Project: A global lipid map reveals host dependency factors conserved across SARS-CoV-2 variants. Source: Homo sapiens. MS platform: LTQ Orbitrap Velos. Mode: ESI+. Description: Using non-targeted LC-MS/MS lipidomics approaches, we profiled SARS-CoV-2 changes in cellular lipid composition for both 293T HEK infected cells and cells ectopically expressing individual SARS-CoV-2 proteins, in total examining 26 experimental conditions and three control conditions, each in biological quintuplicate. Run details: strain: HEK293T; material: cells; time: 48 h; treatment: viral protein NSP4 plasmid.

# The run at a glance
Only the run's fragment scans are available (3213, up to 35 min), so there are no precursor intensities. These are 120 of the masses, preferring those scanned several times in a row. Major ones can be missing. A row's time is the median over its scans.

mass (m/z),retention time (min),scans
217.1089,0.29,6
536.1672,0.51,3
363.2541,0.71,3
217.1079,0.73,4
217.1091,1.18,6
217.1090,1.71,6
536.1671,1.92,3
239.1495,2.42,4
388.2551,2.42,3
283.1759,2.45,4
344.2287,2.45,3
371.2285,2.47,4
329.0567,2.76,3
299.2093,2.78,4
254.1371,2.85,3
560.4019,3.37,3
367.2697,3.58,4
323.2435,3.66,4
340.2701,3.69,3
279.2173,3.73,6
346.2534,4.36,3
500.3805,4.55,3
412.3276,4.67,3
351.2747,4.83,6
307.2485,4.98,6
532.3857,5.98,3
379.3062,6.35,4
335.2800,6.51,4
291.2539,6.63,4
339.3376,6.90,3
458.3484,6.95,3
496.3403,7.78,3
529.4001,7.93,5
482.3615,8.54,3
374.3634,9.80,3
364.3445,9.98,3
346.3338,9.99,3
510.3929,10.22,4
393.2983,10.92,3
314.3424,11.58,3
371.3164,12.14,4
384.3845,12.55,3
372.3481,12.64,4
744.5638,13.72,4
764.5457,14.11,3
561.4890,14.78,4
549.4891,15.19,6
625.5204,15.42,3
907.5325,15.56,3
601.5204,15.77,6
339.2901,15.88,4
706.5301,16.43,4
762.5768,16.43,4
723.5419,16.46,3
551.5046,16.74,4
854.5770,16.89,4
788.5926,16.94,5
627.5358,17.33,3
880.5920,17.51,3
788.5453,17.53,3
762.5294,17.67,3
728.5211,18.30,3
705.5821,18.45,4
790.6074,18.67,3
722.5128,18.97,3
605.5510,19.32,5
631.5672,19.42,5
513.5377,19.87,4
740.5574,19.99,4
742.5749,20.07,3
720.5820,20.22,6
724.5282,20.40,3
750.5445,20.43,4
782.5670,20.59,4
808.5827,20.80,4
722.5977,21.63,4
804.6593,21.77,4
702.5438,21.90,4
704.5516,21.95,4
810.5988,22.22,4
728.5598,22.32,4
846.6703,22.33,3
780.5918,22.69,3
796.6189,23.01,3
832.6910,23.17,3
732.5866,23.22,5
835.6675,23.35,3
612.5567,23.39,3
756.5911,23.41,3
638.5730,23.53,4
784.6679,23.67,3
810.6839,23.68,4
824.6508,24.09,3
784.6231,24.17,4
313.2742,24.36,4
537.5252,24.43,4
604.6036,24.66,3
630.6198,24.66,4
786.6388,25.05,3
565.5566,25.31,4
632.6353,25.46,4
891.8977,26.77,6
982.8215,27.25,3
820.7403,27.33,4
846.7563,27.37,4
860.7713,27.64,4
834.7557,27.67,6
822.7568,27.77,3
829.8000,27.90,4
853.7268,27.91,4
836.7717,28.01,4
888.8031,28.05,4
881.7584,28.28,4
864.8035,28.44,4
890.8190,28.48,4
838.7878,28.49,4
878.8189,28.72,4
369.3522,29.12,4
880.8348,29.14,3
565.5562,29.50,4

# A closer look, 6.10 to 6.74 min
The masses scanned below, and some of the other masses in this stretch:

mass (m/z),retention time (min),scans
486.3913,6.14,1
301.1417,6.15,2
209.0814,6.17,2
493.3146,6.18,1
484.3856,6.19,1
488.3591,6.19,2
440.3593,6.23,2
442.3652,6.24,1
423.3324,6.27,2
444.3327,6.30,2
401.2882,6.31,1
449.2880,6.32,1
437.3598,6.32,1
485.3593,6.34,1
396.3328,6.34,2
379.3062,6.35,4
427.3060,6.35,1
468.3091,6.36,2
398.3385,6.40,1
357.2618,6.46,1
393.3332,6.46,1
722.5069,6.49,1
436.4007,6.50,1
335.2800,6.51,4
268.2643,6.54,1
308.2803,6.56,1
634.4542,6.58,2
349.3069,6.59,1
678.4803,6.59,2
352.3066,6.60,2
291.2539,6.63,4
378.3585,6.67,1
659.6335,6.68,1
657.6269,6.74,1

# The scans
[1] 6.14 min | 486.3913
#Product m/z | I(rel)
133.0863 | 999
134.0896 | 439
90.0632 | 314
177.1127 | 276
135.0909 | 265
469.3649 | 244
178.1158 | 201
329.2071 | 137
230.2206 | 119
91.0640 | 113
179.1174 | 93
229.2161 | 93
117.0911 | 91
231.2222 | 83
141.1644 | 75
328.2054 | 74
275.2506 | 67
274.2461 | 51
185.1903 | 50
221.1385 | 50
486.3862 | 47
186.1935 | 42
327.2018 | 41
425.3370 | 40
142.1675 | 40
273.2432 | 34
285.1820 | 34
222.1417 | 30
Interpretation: Tentative composition C24H54NO8+. The selected precursor is its M+2 isotope peak.

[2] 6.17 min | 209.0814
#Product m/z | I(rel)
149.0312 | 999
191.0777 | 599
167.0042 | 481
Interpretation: Tentative composition C11H13O4+. This scan alone may not settle the call. Some main peaks are unassigned, so the spectrum may be mixed.

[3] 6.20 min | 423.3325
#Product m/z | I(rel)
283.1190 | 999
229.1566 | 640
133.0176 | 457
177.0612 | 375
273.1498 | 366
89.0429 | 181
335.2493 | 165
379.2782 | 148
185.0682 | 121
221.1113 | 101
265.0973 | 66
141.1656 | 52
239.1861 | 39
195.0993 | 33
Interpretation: Tentative composition C22H47O7+. This scan alone may not settle the call. Some main peaks are unassigned, so the spectrum may be mixed.

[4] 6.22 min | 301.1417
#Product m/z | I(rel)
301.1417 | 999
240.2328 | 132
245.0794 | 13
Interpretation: Tentative composition C16H22NaO4+. This scan alone may not settle the call.

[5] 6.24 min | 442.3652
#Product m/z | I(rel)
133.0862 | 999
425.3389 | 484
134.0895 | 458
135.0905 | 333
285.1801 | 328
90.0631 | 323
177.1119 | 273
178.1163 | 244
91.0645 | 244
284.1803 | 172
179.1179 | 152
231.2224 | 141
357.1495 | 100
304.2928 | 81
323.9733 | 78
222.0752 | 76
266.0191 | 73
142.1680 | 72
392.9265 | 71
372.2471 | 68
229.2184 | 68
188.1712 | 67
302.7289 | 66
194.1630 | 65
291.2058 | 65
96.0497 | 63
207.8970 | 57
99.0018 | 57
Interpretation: Tentative composition C22H50NO7+. The selected precursor is its M+2 isotope peak.

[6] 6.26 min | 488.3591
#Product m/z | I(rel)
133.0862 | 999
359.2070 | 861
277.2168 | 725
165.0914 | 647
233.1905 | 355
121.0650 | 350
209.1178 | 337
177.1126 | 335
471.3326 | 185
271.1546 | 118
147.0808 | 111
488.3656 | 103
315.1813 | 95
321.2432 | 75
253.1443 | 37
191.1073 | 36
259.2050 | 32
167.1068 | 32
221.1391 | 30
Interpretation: Likely CC(C)(C)CC(C)(C)c1ccc(OCCOCCOCCOCCOCCOCCO)cc1 (C26H46O7, [M+NH4]+).
Annotated peaks:
  471.3326: C26H47O7+ loss of NH3
  359.2070: C18H31O7+ (piece *c1ccc(OCCOCCOCCOCCOCCOCCO)cc1)
  315.1813: C16H27O6+
  271.1546: C14H23O5+
  233.1905: C16H25O+ (piece *CCOc1ccc(C(C)(C)CC(C)(C)C)cc1)
  209.1178: C12H17O3+
  165.0914: C10H13O2+
  147.0808: C10H11O+
  121.0650: C8H9O+
Chance of each structure for C26H46O7 [M+NH4]+:
  73% CC(C)(C)CC(C)(C)c1ccc(OCCOCCOCCOCCOCCOCCO)cc1
  27% not listed

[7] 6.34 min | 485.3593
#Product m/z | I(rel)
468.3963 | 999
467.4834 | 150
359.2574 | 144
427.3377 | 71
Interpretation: The ion is C26H49N2O6+. This ion alone may not settle the call. Some main peaks are unassigned, so the spectrum may be mixed.

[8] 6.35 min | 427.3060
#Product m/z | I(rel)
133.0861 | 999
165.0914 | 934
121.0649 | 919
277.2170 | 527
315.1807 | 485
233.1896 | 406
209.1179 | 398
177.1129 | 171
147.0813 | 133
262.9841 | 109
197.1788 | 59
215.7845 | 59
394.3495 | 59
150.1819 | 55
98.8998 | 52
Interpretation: Tentatively CC(C)(C)CC(C)(C)c1ccc(OCCOCCOCCOCCOCCO)cc1 (C24H42O6, [M+H]+).
Annotated peaks:
  315.1807: C16H27O6+
  277.2170: C18H29O2+
  233.1896: C16H25O+
  209.1179: C12H17O3+
  165.0914: C10H13O2+
  147.0813: C10H11O+
  121.0649: C8H9O+
Chance of each structure for C24H42O6 [M+H]+:
  68% CC(C)(C)CC(C)(C)c1ccc(OCCOCCOCCOCCOCCO)cc1
  4% CCCCCC(C)(C)c1ccc(OCCOCCOCCOCCOCCO)cc1
  28% not listed

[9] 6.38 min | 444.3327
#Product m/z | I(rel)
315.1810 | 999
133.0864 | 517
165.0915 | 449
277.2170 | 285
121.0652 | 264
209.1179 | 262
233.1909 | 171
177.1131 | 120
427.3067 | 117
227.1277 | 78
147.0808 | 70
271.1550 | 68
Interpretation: Comes out with scan 8, and the two masses fit one molecule, C24H42O6, as [M+H]+ there and [M+NH4]+ here. Likely CC(C)(C)CC(C)(C)c1ccc(OCCOCCOCCOCCOCCO)cc1 (C24H42O6, [M+NH4]+).
Annotated peaks:
  427.3067: C24H43O6+ loss of NH3
  315.1810: C16H27O6+ (piece *c1ccc(OCCOCCOCCOCCOCCO)cc1)
  271.1550: C14H23O5+
  233.1909: C16H25O+ (piece *CCOc1ccc(C(C)(C)CC(C)(C)C)cc1)
  227.1277: C12H19O4+
  209.1179: C12H17O3+
  165.0915: C10H13O2+
  147.0808: C10H11O+
  121.0652: C8H9O+
Chance of each structure for C24H42O6 [M+NH4]+:
  71% CC(C)(C)CC(C)(C)c1ccc(OCCOCCOCCOCCOCCO)cc1
  4% CCCCCC(C)(C)c1ccc(OCCOCCOCCOCCOCCO)cc1
  25% not listed

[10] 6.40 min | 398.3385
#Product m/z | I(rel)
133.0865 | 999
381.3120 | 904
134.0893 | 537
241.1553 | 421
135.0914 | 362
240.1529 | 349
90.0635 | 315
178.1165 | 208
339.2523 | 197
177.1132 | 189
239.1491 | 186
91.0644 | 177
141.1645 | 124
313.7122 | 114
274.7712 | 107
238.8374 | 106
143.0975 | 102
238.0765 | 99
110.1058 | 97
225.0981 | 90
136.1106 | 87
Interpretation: Precursor loses NH3 to 381.3120. Small ions: 141.1645 C10H21+, 135.0914 C8H11N2+, 133.0865 C6H13O3+.

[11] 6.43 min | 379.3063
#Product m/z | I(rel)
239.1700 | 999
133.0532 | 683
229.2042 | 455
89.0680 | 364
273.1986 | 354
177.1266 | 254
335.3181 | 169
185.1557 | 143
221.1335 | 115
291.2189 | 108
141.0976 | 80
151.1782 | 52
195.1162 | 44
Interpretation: The ion is C20H43O6+. This scan alone may not settle the call. Some main peaks are unassigned, so the spectrum may be mixed.

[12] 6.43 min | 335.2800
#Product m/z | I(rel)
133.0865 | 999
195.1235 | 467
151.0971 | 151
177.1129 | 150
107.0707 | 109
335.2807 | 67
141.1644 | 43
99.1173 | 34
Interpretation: Tentatively 2-[2-[2-(2-decoxyethoxy)ethoxy]ethoxy]ethanol, CCCCCCCCCCOCCOCCOCCOCCO or a related isomer (C18H38O5, [M+H]+).
Annotated peaks:
  335.2807: C18H39O5+ (precursor)
  195.1235: C8H19O5+
  151.0971: C6H15O4+
  141.1644: C10H21+
  107.0707: C4H11O3+

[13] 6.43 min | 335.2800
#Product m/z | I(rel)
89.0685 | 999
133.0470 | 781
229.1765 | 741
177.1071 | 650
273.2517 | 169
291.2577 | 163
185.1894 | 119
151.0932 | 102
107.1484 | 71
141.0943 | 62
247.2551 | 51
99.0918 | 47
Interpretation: The ion is C18H39O5+. This scan alone may not settle the call. Some main peaks are unassigned, so the spectrum may be mixed.

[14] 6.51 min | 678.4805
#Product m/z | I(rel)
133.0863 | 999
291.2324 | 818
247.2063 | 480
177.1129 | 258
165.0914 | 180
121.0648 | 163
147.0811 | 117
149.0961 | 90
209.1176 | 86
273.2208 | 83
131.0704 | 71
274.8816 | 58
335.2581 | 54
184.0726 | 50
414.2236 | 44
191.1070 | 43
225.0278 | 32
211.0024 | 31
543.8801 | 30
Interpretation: Tentatively CCCCCCCCCc1ccc(OCCOCCOCCOCCOCCOCCOCCOCCOCCOCCO)cc1 or a related isomer (C35H64O11, [M+NH4]+). Class: Phenol ethers.
Annotated peaks:
  335.2581: C21H35O3+
  291.2324: C19H31O2+
  247.2063: C17H27O+
  209.1176: C12H17O3+
  191.1070: C12H15O2+
  177.1129: C8H17O4+
  165.0914: C10H13O2+
  149.0961: C10H13O+
  147.0811: C10H11O+
  133.0863: C6H13O3+
  131.0704: C6H11O3+
  121.0648: C8H9O+
Chance of each structure for C35H64O11 [M+NH4]+:
  34% CCCCCCCCCc1ccc(OCCOCCOCCOCCOCCOCCOCCOCCOCCOCCO)cc1
  6% CC(C)CC(C)CC(C)c1ccc(OCCOCCOCCOCCOCCOCCOCCOCCOCCOCCO)cc1
  6% CCC(C)CCC(CC)c1ccc(OCCOCCOCCOCCOCCOCCOCCOCCOCCOCCO)cc1
  4% CCCCCCC(C)(C)c1ccc(OCCOCCOCCOCCOCCOCCOCCOCCOCCOCCO)cc1
  3% CC(C)CCCCCCc1ccc(OCCOCCOCCOCCOCCOCCOCCOCCOCCOCCO)cc1
  47% not listed

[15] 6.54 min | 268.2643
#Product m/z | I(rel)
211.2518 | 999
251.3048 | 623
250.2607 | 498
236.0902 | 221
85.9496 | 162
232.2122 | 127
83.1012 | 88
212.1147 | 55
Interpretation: Tentative composition C17H34NO+. This scan alone may not settle the call. Some main peaks are unassigned, so the spectrum may be mixed.

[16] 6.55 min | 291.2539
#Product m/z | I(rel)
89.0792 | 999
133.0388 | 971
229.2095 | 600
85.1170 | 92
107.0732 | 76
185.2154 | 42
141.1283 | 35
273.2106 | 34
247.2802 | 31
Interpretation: The ion is C16H35O4+. This scan alone may not settle the call. Some main peaks are unassigned, so the spectrum may be mixed.

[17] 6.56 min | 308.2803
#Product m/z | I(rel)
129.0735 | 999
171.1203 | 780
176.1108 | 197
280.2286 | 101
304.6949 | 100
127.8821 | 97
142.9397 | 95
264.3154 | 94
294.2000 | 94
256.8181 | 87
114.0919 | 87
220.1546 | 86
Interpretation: Tentative composition C16H38NO4+. This ion alone may not settle the call.

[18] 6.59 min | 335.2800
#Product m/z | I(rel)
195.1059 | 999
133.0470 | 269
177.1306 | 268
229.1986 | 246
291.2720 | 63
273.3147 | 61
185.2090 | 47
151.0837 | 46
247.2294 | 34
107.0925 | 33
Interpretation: The ion is C18H39O5+. This scan alone may not settle the call. Some main peaks are unassigned, so the spectrum may be mixed.

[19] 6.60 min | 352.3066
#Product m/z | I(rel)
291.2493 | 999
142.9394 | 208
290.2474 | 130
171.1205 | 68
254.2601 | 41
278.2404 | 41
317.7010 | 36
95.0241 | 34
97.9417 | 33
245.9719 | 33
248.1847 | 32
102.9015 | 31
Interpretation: Tentative composition C18H42NO5+. This ion alone may not settle the call. Some main peaks are unassigned, so the spectrum may be mixed.

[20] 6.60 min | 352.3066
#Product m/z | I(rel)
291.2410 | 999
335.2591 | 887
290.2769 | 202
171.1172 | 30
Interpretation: Tentative composition C18H42NO5+. This ion alone may not settle the call. Some main peaks are unassigned, so the spectrum may be mixed.

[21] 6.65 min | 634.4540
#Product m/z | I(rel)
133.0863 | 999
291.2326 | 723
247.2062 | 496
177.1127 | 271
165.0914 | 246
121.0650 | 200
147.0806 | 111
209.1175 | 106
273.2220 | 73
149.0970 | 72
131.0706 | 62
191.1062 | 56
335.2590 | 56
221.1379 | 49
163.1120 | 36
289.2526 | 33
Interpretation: Tentatively Nonoxynol-9, CCCCCCCCCc1ccc(OCCOCCOCCOCCOCCOCCOCCOCCOCCO)cc1 (C33H60O10, [M+NH4]+).
Annotated peaks:
  335.2590: C21H35O3+
  291.2326: C19H31O2+
  273.2220: C19H29O+
  247.2062: C17H27O+
  221.1379: C10H21O5+
  209.1175: C12H17O3+
  191.1062: C12H15O2+
  177.1127: C8H17O4+
  165.0914: C10H13O2+
  149.0970: C10H13O+
  147.0806: C10H11O+
  133.0863: C6H13O3+
  131.0706: C6H11O3+
  121.0650: C8H9O+
Chance of each structure for C33H60O10 [M+NH4]+:
  52% Nonoxynol-9, CCCCCCCCCc1ccc(OCCOCCOCCOCCOCCOCCOCCOCCOCCO)cc1
  7% CCC(C)CCC(CC)c1ccc(OCCOCCOCCOCCOCCOCCOCCOCCOCCO)cc1
  6% CCC(C)CC(C)(CC)c1ccc(OCCOCCOCCOCCOCCOCCOCCOCCOCCO)cc1
  5% CCCCCCC(C)(C)c1ccc(OCCOCCOCCOCCOCCOCCOCCOCCOCCO)cc1
  30% not listed

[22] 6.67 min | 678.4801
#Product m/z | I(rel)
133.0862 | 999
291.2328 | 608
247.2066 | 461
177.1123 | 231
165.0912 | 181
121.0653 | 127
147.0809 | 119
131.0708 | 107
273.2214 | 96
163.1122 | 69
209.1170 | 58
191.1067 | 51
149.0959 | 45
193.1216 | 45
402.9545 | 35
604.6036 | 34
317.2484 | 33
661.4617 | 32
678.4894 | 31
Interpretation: Tentatively CCCCCCCCCc1ccc(OCCOCCOCCOCCOCCOCCOCCOCCOCCOCCO)cc1 or a related isomer (C35H64O11, [M+NH4]+).
Annotated peaks:
  291.2328: C19H31O2+
  273.2214: C19H29O+
  247.2066: C17H27O+
  209.1170: C12H17O3+
  191.1067: C12H15O2+
  177.1123: C8H17O4+
  165.0912: C10H13O2+
  163.1122: C11H15O+
  149.0959: C10H13O+
  147.0809: C10H11O+
  133.0862: C6H13O3+
  131.0708: C6H11O3+
  121.0653: C8H9O+
Chance of each structure for C35H64O11 [M+NH4]+:
  34% CCCCCCCCCc1ccc(OCCOCCOCCOCCOCCOCCOCCOCCOCCOCCO)cc1
  6% CC(C)CC(C)CC(C)c1ccc(OCCOCCOCCOCCOCCOCCOCCOCCOCCOCCO)cc1
  6% CCC(C)CCC(CC)c1ccc(OCCOCCOCCOCCOCCOCCOCCOCCOCCOCCO)cc1
  4% CCCCCCC(C)(C)c1ccc(OCCOCCOCCOCCOCCOCCOCCOCCOCCOCCO)cc1
  3% CC(C)CCCCCCc1ccc(OCCOCCOCCOCCOCCOCCOCCOCCOCCOCCO)cc1
  47% not listed

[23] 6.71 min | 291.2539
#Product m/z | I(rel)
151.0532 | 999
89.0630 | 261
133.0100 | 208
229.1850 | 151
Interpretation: The ion is C16H35O4+. This scan alone may not settle the call.

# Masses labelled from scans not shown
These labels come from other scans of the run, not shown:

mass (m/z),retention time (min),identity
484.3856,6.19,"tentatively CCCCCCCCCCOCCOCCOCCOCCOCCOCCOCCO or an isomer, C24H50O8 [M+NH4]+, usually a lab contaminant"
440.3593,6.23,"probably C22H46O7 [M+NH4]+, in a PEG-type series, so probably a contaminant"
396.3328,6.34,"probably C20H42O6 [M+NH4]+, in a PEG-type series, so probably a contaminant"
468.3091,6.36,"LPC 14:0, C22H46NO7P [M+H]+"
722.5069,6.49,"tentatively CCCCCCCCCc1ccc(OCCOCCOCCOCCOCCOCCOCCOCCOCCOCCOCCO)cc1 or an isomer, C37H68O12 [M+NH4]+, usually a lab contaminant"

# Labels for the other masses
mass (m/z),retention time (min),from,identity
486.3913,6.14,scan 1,"perhaps an isotope peak of C24H54NO8+, in a PEG-type series, so probably a contaminant"
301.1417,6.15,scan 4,tentatively C16H22NaO4+
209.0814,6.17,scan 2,tentatively C11H13O4+ (the spectrum may be mixed)
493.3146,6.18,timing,"probably [M+Na]+ of the molecule that gives 488.3591 (C26H46O7), usually a lab contaminant"
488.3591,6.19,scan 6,"likely CC(C)(C)CC(C)(C)c1ccc(OCCOCCOCCOCCOCCOCCO)cc1, C26H46O7 [M+NH4]+, usually a lab contaminant"
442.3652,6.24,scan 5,"perhaps an isotope peak of C22H50NO7+, in a PEG-type series, so probably a contaminant"
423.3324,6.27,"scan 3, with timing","probably [M+H]+ of the molecule that gives 440.3593 (C22H46O7), in a PEG-type series, so probably a contaminant"
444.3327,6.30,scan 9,"likely CC(C)(C)CC(C)(C)c1ccc(OCCOCCOCCOCCOCCO)cc1, C24H42O6 [M+NH4]+, usually a lab contaminant"
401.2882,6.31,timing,"probably [M+Na]+ of the molecule that gives 396.3328 (C20H42O6), in a PEG-type series, so probably a contaminant"
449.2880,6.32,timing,"probably [M+Na]+ of the molecule that gives 444.3327 (likely CC(C)(C)CC(C)(C)c1ccc(OCCOCCOCCOCCOCCO)cc1), usually a lab contaminant"
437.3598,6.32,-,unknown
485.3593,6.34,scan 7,probably C26H49N2O6+ (the spectrum may be mixed)
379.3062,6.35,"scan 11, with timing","probably [M+H]+ of the molecule that gives 396.3328 (C20H42O6), in a PEG-type series, so probably a contaminant"
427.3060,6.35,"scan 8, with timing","probably [M+H]+ of the molecule that gives 444.3327 (likely CC(C)(C)CC(C)(C)c1ccc(OCCOCCOCCOCCOCCO)cc1), usually a lab contaminant"
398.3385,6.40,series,"probably a PEG-type polymer or detergent, one of a series with steps of C2H4O"
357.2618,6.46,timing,"probably [M+Na]+ of the molecule that gives 335.2800 (C18H38O5), usually a lab contaminant"
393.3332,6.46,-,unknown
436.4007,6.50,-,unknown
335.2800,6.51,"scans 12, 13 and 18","tentatively 2-[2-[2-(2-decoxyethoxy)ethoxy]ethoxy]ethanol or an isomer, C18H38O5 [M+H]+, usually a lab contaminant"
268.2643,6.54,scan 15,tentatively C17H34NO+ (the spectrum may be mixed)
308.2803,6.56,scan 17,"tentatively C16H38NO4+, in a PEG-type series, so probably a contaminant"
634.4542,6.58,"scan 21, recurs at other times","tentatively Nonoxynol-9, C33H60O10 [M+NH4]+, usually a lab contaminant (perhaps background, or a peak's tail)"
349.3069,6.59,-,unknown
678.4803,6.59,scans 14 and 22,"tentatively CCCCCCCCCc1ccc(OCCOCCOCCOCCOCCOCCOCCOCCOCCOCCO)cc1 or an isomer, C35H64O11 [M+NH4]+, usually a lab contaminant"
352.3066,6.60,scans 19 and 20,"tentatively C18H42NO5+ (the spectrum may be mixed), in a PEG-type series, so probably a contaminant"
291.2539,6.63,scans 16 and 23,probably C16H35O4+ (the spectrum may be mixed)
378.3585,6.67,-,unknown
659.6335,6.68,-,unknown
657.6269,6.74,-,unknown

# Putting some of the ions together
- At 6.19 min, 2 masses probably come from one molecule, likely CC(C)(C)CC(C)(C)c1ccc(OCCOCCOCCOCCOCCOCCO)cc1 (C26H46O7), usually a lab contaminant: 488.3591 [M+NH4]+ and 493.3146 [M+Na]+.
- At 6.23 min, 2 masses probably come from one molecule, C22H46O7, in a PEG-type series, so probably a contaminant: 440.3593 [M+NH4]+ and 423.3324 [M+H]+.
- At 6.30 min, 3 masses probably come from one molecule, likely CC(C)(C)CC(C)(C)c1ccc(OCCOCCOCCOCCOCCO)cc1 (C24H42O6), usually a lab contaminant: 444.3327 [M+NH4]+, 427.3060 [M+H]+ and 449.2880 [M+Na]+.
- At 6.34 min, 3 masses probably come from one molecule, C20H42O6, in a PEG-type series, so probably a contaminant: 396.3328 [M+NH4]+, 379.3062 [M+H]+ and 401.2882 [M+Na]+.
- At 6.51 min, 2 masses probably come from one molecule, tentatively 2-[2-[2-(2-decoxyethoxy)ethoxy]ethoxy]ethanol or an isomer (C18H38O5), usually a lab contaminant: 335.2800 [M+H]+ and 357.2618 [M+Na]+.